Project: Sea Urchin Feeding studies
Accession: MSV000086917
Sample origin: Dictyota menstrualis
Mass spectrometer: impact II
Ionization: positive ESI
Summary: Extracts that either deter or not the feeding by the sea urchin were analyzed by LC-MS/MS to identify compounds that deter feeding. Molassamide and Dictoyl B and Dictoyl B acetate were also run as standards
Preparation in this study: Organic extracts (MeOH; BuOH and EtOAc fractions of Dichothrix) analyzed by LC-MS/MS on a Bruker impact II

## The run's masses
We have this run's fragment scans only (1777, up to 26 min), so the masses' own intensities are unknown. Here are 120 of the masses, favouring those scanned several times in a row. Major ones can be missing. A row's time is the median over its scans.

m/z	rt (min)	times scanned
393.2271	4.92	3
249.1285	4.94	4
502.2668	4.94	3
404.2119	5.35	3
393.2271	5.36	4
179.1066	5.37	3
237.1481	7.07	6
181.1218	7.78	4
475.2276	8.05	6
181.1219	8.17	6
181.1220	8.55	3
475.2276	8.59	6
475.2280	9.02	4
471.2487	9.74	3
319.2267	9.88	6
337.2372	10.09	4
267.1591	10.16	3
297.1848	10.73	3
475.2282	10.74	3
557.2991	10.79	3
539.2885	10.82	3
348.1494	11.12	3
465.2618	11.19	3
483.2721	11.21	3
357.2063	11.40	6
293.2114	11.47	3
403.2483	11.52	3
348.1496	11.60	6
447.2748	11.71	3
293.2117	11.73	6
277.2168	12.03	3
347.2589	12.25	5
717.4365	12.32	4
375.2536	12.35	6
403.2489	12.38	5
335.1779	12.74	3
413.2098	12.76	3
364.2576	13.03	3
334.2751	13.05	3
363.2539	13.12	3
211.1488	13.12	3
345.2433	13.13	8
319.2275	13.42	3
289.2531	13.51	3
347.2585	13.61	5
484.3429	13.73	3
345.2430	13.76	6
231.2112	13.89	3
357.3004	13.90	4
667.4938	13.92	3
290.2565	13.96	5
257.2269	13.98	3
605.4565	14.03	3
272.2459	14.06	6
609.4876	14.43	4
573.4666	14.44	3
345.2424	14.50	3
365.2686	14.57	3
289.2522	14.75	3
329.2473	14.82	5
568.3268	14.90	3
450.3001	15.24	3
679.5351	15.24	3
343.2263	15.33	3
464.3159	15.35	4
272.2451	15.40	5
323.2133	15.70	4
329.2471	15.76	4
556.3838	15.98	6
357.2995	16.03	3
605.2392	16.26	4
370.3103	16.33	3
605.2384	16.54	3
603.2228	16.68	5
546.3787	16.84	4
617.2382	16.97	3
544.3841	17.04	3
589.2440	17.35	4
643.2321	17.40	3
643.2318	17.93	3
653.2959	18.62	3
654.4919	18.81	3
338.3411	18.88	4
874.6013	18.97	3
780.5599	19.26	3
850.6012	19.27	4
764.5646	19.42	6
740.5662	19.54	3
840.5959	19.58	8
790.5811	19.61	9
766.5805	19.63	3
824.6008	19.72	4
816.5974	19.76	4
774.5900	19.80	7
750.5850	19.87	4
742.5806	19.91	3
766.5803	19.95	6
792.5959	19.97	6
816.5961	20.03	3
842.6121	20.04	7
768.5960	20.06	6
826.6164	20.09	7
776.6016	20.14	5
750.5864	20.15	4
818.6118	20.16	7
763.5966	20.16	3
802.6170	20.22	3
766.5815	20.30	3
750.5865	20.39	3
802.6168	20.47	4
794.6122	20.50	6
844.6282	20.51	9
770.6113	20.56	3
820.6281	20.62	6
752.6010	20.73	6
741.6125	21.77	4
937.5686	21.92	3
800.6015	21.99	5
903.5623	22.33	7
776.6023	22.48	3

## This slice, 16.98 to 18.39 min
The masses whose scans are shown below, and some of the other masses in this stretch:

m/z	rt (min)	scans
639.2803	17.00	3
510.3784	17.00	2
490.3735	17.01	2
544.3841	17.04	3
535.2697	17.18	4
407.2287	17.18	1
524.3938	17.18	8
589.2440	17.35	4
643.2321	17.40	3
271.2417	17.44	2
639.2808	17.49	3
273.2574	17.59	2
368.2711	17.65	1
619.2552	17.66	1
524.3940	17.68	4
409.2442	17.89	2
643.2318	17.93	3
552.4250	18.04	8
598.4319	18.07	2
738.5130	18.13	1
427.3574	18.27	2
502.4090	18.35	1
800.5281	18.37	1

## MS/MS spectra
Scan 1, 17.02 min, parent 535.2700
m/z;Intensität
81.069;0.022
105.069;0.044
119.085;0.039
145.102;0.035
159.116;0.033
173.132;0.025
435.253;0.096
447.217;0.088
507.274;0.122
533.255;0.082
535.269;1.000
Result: Best ion formula, uncertain: C33H35N4O3+.
Fragment ions:
535.269 precursor
507.274 C32H35N4O2+ (CO lost)
447.217 C29H27N4O+ (C4H8O2 lost)
435.253 C29H31N4+
173.132 C13H17+
119.085 C9H11+
105.069 C8H9+
81.069 C6H9+

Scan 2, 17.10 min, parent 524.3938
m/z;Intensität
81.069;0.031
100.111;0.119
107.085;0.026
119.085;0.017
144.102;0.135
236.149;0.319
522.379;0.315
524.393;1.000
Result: Level 3: LDGTS 20:3 | C30H53NO6 | [M+H]+.
Fragment ions:
524.393 precursor
236.149 C10H22NO5+
144.102 C7H14NO2+
119.085 C9H11+
107.085 C8H11+
100.111 C6H14N+
81.069 C6H9+

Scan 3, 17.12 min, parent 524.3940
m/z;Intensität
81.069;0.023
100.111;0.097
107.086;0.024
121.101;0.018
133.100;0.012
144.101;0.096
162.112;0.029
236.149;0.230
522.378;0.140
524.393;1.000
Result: Lipid: LDGTS 20:3 (C30H53NO6, [M+H]+).
Fragment ions:
524.393 precursor
236.149 C10H22NO5+
162.112 C7H16NO3+
144.101 C7H14NO2+
107.086 C8H11+
100.111 C6H14N+
81.069 C6H9+

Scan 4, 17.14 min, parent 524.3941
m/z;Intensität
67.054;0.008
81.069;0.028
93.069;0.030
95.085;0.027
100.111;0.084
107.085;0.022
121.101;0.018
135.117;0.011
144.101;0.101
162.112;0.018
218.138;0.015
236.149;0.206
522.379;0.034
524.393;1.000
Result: Fragments are those of a lyso-DGTS or lyso-DGTA betaine lipid. Mass fits LDGTS 20:3, C30H53NO6, as [M+H]+.
Fragment ions:
524.393 precursor
236.149 C10H22NO5+
218.138 C10H20NO4+
162.112 C7H16NO3+
144.101 C7H14NO2+
135.117 C10H15+
107.085 C8H11+
100.111 C6H14N+
95.085 C7H11+
93.069 C7H9+
81.069 C6H9+
67.054 C5H7+

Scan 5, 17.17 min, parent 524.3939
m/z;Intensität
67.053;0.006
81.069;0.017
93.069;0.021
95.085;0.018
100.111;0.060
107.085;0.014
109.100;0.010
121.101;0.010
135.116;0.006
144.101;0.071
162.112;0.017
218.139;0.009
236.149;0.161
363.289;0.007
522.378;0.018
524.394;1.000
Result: Level 3: LDGTS 20:3 | C30H53NO6 | [M+H]+.
Fragment ions:
524.394 precursor
363.289 C23H39O3+
236.149 C10H22NO5+
218.139 C10H20NO4+
162.112 C7H16NO3+
144.101 C7H14NO2+
109.100 C8H13+
107.085 C8H11+
100.111 C6H14N+
95.085 C7H11+
93.069 C7H9+
81.069 C6H9+

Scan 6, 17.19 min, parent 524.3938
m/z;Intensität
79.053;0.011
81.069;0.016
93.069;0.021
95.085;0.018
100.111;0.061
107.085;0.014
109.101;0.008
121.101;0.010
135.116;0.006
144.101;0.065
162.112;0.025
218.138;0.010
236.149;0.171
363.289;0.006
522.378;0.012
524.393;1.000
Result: Fragments are those of a lyso-DGTS or lyso-DGTA betaine lipid. Mass fits LDGTS 20:3, C30H53NO6, as [M+H]+.
Fragment ions:
524.393 precursor
236.149 C10H22NO5+
218.138 C10H20NO4+
162.112 C7H16NO3+
144.101 C7H14NO2+
109.101 C8H13+
107.085 C8H11+
100.111 C6H14N+
95.085 C7H11+
93.069 C7H9+
81.069 C6H9+
79.053 C6H7+

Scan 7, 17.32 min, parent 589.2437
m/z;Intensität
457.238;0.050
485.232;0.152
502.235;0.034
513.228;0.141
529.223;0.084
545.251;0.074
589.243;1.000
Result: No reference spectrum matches. Ranked ion formulas (unconfirmed): C34H37O9+, score 0.47. Mass differences fit CO2 to 545.251, C2H4O2 to 529.223.

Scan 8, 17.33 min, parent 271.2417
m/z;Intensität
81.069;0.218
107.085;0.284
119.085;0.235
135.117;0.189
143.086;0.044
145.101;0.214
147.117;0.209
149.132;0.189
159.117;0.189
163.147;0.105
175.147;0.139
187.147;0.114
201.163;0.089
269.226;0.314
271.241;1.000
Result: Ion formula C20H31+; adduct and structure open.
Fragment ions:
271.241 precursor
201.163 C15H21+ (C5H10 lost)
187.147 C14H19+ (C6H12 lost)
175.147 C13H19+ (C7H12 lost)
163.147 C12H19+
149.132 C11H17+
143.086 C11H11+
135.117 C10H15+
119.085 C9H11+
107.085 C8H11+
81.069 C6H9+

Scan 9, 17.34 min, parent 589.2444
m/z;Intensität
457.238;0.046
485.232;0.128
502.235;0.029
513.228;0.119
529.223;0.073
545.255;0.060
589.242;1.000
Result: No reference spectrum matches. Ranked ion formulas (unconfirmed): C22H41N2O16+, score 0.75. If C22H41N2O16+: fragment formulas: 545.255 C21H41N2O14+, 529.223 C20H37N2O14+, 513.228 C20H37N2O13+, 485.232 C19H37N2O12+, 457.238 C18H37N2O11+. Mass differences fit CO2 to 545.255, C2H4O2 to 529.223.

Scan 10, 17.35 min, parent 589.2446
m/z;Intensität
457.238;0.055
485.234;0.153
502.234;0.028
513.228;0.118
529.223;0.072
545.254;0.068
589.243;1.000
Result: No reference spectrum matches. Ranked ion formulas (unconfirmed): C22H41N2O16+, score 0.75. If C22H41N2O16+: assigned product ions: 545.254 C21H41N2O14+, 529.223 C20H37N2O14+, 513.228 C20H37N2O13+, 485.234 C19H37N2O12+, 457.238 C18H37N2O11+. Mass differences fit CO2 to 545.254, C2H4O2 to 529.223.

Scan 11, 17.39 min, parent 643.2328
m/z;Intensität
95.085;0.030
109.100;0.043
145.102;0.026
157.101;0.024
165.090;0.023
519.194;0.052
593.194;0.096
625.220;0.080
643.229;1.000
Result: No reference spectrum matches. No confident formula. Mass differences fit H2O to 625.220. Small ions: 109.100 C8H13+, 95.085 C7H11+.

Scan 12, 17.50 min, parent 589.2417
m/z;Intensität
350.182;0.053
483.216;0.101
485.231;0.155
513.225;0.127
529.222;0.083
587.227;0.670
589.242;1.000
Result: Best ion formula, uncertain: C35H33N4O5+.

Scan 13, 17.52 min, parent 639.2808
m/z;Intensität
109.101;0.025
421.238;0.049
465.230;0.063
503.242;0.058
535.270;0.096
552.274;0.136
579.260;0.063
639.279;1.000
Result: Best ion formula, uncertain: C36H39N4O7+. The call may need more than this one scan.
Fragment ions:
639.279 precursor
579.260 C34H35N4O5+ (C2H4O2 lost)
552.274 C35H38NO5+ (CHN3O2 lost)
465.230 C34H29N2+
109.101 C8H13+

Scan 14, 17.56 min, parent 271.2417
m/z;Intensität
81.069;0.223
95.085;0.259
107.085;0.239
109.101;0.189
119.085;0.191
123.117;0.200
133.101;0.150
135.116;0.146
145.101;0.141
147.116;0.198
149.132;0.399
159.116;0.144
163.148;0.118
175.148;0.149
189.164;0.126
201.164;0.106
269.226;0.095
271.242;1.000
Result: Ion formula C20H31+; adduct and structure open.
Fragment ions:
271.242 precursor
201.164 C15H21+ (C5H10 lost)
189.164 C14H21+ (C6H10 lost)
175.148 C13H19+ (C7H12 lost)
163.148 C12H19+
149.132 C11H17+
135.116 C10H15+
123.117 C9H15+
119.085 C9H11+
109.101 C8H13+
107.085 C8H11+
95.085 C7H11+
81.069 C6H9+

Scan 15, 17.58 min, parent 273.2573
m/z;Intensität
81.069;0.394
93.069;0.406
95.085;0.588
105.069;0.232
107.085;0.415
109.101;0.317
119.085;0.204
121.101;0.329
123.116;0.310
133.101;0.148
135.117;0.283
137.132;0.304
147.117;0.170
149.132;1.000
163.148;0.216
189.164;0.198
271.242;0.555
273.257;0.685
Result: Ion formula C20H33+; adduct and structure open.
Fragment ions:
273.257 precursor
189.164 C14H21+ (C6H12 lost)
163.148 C12H19+
149.132 C11H17+
137.132 C10H17+
135.117 C10H15+
123.116 C9H15+
119.085 C9H11+
109.101 C8H13+
107.085 C8H11+
105.069 C8H9+
95.085 C7H11+
93.069 C7H9+
81.069 C6H9+

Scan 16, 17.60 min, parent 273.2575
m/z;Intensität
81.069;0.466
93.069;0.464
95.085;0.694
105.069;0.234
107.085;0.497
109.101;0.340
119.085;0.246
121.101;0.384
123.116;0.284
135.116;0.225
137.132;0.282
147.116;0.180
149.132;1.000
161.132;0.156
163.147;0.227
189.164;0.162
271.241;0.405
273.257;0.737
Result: Ion formula C20H33+; adduct and structure open.
Fragment ions:
273.257 precursor
189.164 C14H21+ (C6H12 lost)
163.147 C12H19+
161.132 C12H17+
149.132 C11H17+
137.132 C10H17+
135.116 C10H15+
123.116 C9H15+
119.085 C9H11+
109.101 C8H13+
107.085 C8H11+
105.069 C8H9+
95.085 C7H11+
93.069 C7H9+
81.069 C6H9+

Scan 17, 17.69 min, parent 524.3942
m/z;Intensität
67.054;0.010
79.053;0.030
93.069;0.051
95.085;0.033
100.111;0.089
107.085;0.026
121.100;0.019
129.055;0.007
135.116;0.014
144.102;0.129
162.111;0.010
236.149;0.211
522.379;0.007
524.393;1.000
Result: lyso-DGTS or lyso-DGTA betaine lipid; LDGTS 20:3; C30H53NO6; [M+H]+.
Fragment ions:
524.393 precursor
236.149 C10H22NO5+
144.102 C7H14NO2+
135.116 C10H15+
107.085 C8H11+
100.111 C6H14N+
95.085 C7H11+
93.069 C7H9+
79.053 C6H7+
67.054 C5H7+

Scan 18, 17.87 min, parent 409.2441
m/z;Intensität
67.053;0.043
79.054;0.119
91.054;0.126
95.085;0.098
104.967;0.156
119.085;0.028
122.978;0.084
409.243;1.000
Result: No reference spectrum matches. No confident formula. Small ions: 119.085 C9H11+, 95.085 C7H11+, 91.054 C7H7+, 79.054 C6H7+. Commonly read as 91.054 (benzyl or tropylium), though other structures fit.

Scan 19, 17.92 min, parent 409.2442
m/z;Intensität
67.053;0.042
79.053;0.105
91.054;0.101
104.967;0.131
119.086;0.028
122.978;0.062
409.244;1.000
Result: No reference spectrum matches. No confident formula. Small ions: 119.086 C9H11+, 91.054 C7H7+, 79.053 C6H7+. Commonly read as 91.054 (benzyl or tropylium), though other structures fit.

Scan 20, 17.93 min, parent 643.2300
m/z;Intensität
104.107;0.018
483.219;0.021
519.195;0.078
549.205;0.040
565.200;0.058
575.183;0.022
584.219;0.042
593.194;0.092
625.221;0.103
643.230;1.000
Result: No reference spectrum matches. Ranked ion formulas (unconfirmed): C23H39N4O17+, score 0.27. Mass differences fit H2O to 625.221. Small ions: 104.107 C5H14NO+. Commonly read as 104.107 (choline), though other structures fit.

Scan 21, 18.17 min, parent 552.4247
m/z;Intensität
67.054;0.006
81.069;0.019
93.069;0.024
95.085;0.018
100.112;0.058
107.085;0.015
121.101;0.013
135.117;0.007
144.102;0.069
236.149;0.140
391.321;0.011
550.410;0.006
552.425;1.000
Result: Level 3: LDGTS 22:3 | C32H57NO6 | [M+H]+.
Fragment ions:
552.425 precursor
391.321 C25H43O3+
236.149 C10H22NO5+
144.102 C7H14NO2+
135.117 C10H15+
107.085 C8H11+
100.112 C6H14N+
95.085 C7H11+
93.069 C7H9+
81.069 C6H9+
67.054 C5H7+

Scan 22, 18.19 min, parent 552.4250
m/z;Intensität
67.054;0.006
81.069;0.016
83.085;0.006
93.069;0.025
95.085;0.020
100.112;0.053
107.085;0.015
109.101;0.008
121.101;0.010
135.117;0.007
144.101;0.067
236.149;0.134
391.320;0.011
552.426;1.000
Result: Fragments are those of a lyso-DGTS or lyso-DGTA betaine lipid. Mass fits LDGTS 22:3, C32H57NO6, as [M+H]+.
Fragment ions:
552.426 precursor
391.320 C25H43O3+
236.149 C10H22NO5+
144.101 C7H14NO2+
135.117 C10H15+
109.101 C8H13+
107.085 C8H11+
100.112 C6H14N+
95.085 C7H11+
93.069 C7H9+
83.085 C6H11+
81.069 C6H9+
67.054 C5H7+

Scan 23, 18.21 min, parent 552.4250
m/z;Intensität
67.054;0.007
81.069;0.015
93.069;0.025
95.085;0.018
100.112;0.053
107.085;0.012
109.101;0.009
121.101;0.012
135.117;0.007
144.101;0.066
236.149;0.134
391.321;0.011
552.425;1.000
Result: lyso-DGTS or lyso-DGTA betaine lipid; LDGTS 22:3; C32H57NO6; [M+H]+.
Fragment ions:
552.425 precursor
391.321 C25H43O3+
236.149 C10H22NO5+
144.101 C7H14NO2+
135.117 C10H15+
109.101 C8H13+
107.085 C8H11+
100.112 C6H14N+
95.085 C7H11+
93.069 C7H9+
81.069 C6H9+
67.054 C5H7+

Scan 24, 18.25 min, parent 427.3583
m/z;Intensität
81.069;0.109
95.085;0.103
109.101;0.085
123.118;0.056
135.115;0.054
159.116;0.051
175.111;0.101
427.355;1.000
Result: C29H47O2+; most likely C29H46O2 as [M+H]+. No structure assigned. Likely class: Steroids and steroid derivatives.
Fragment ions:
427.355 precursor
175.111 C12H15O+
109.101 C8H13+
95.085 C7H11+
81.069 C6H9+

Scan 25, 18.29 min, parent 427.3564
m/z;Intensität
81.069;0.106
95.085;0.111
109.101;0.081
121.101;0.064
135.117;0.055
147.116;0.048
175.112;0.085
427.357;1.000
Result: C29H47O2+; most likely C29H46O2 as [M+H]+. No structure assigned. Likely class: Steroids and steroid derivatives.
Fragment ions:
427.357 precursor
135.117 C10H15+
109.101 C8H13+
95.085 C7H11+
81.069 C6H9+

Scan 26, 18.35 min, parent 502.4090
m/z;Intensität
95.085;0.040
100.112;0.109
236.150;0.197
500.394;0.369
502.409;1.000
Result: Best ion formula, uncertain: C28H56NO6+.

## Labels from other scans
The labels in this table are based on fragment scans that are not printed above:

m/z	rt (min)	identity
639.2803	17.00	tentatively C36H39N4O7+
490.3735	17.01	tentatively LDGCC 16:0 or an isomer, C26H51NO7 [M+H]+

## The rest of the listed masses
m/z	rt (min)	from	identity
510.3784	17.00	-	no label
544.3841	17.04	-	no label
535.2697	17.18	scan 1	tentatively C33H35N4O3+
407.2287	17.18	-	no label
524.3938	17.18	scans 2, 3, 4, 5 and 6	LDGTS 20:3, C30H53NO6 [M+H]+
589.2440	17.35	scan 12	tentatively C35H33N4O5+
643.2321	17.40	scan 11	no label
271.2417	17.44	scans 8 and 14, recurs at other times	C20H31+ (perhaps background, or a peak's tail)
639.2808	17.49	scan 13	tentatively C36H39N4O7+
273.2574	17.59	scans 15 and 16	C20H33+
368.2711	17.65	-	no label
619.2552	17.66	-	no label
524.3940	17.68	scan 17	LDGTS 20:3, C30H53NO6 [M+H]+
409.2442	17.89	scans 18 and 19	no label
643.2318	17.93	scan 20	no label
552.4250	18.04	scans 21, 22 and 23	LDGTS 22:3, C32H57NO6 [M+H]+
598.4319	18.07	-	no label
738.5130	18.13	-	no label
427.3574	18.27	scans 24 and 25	probably C29H46O2 [M+H]+
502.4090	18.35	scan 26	tentatively C28H56NO6+
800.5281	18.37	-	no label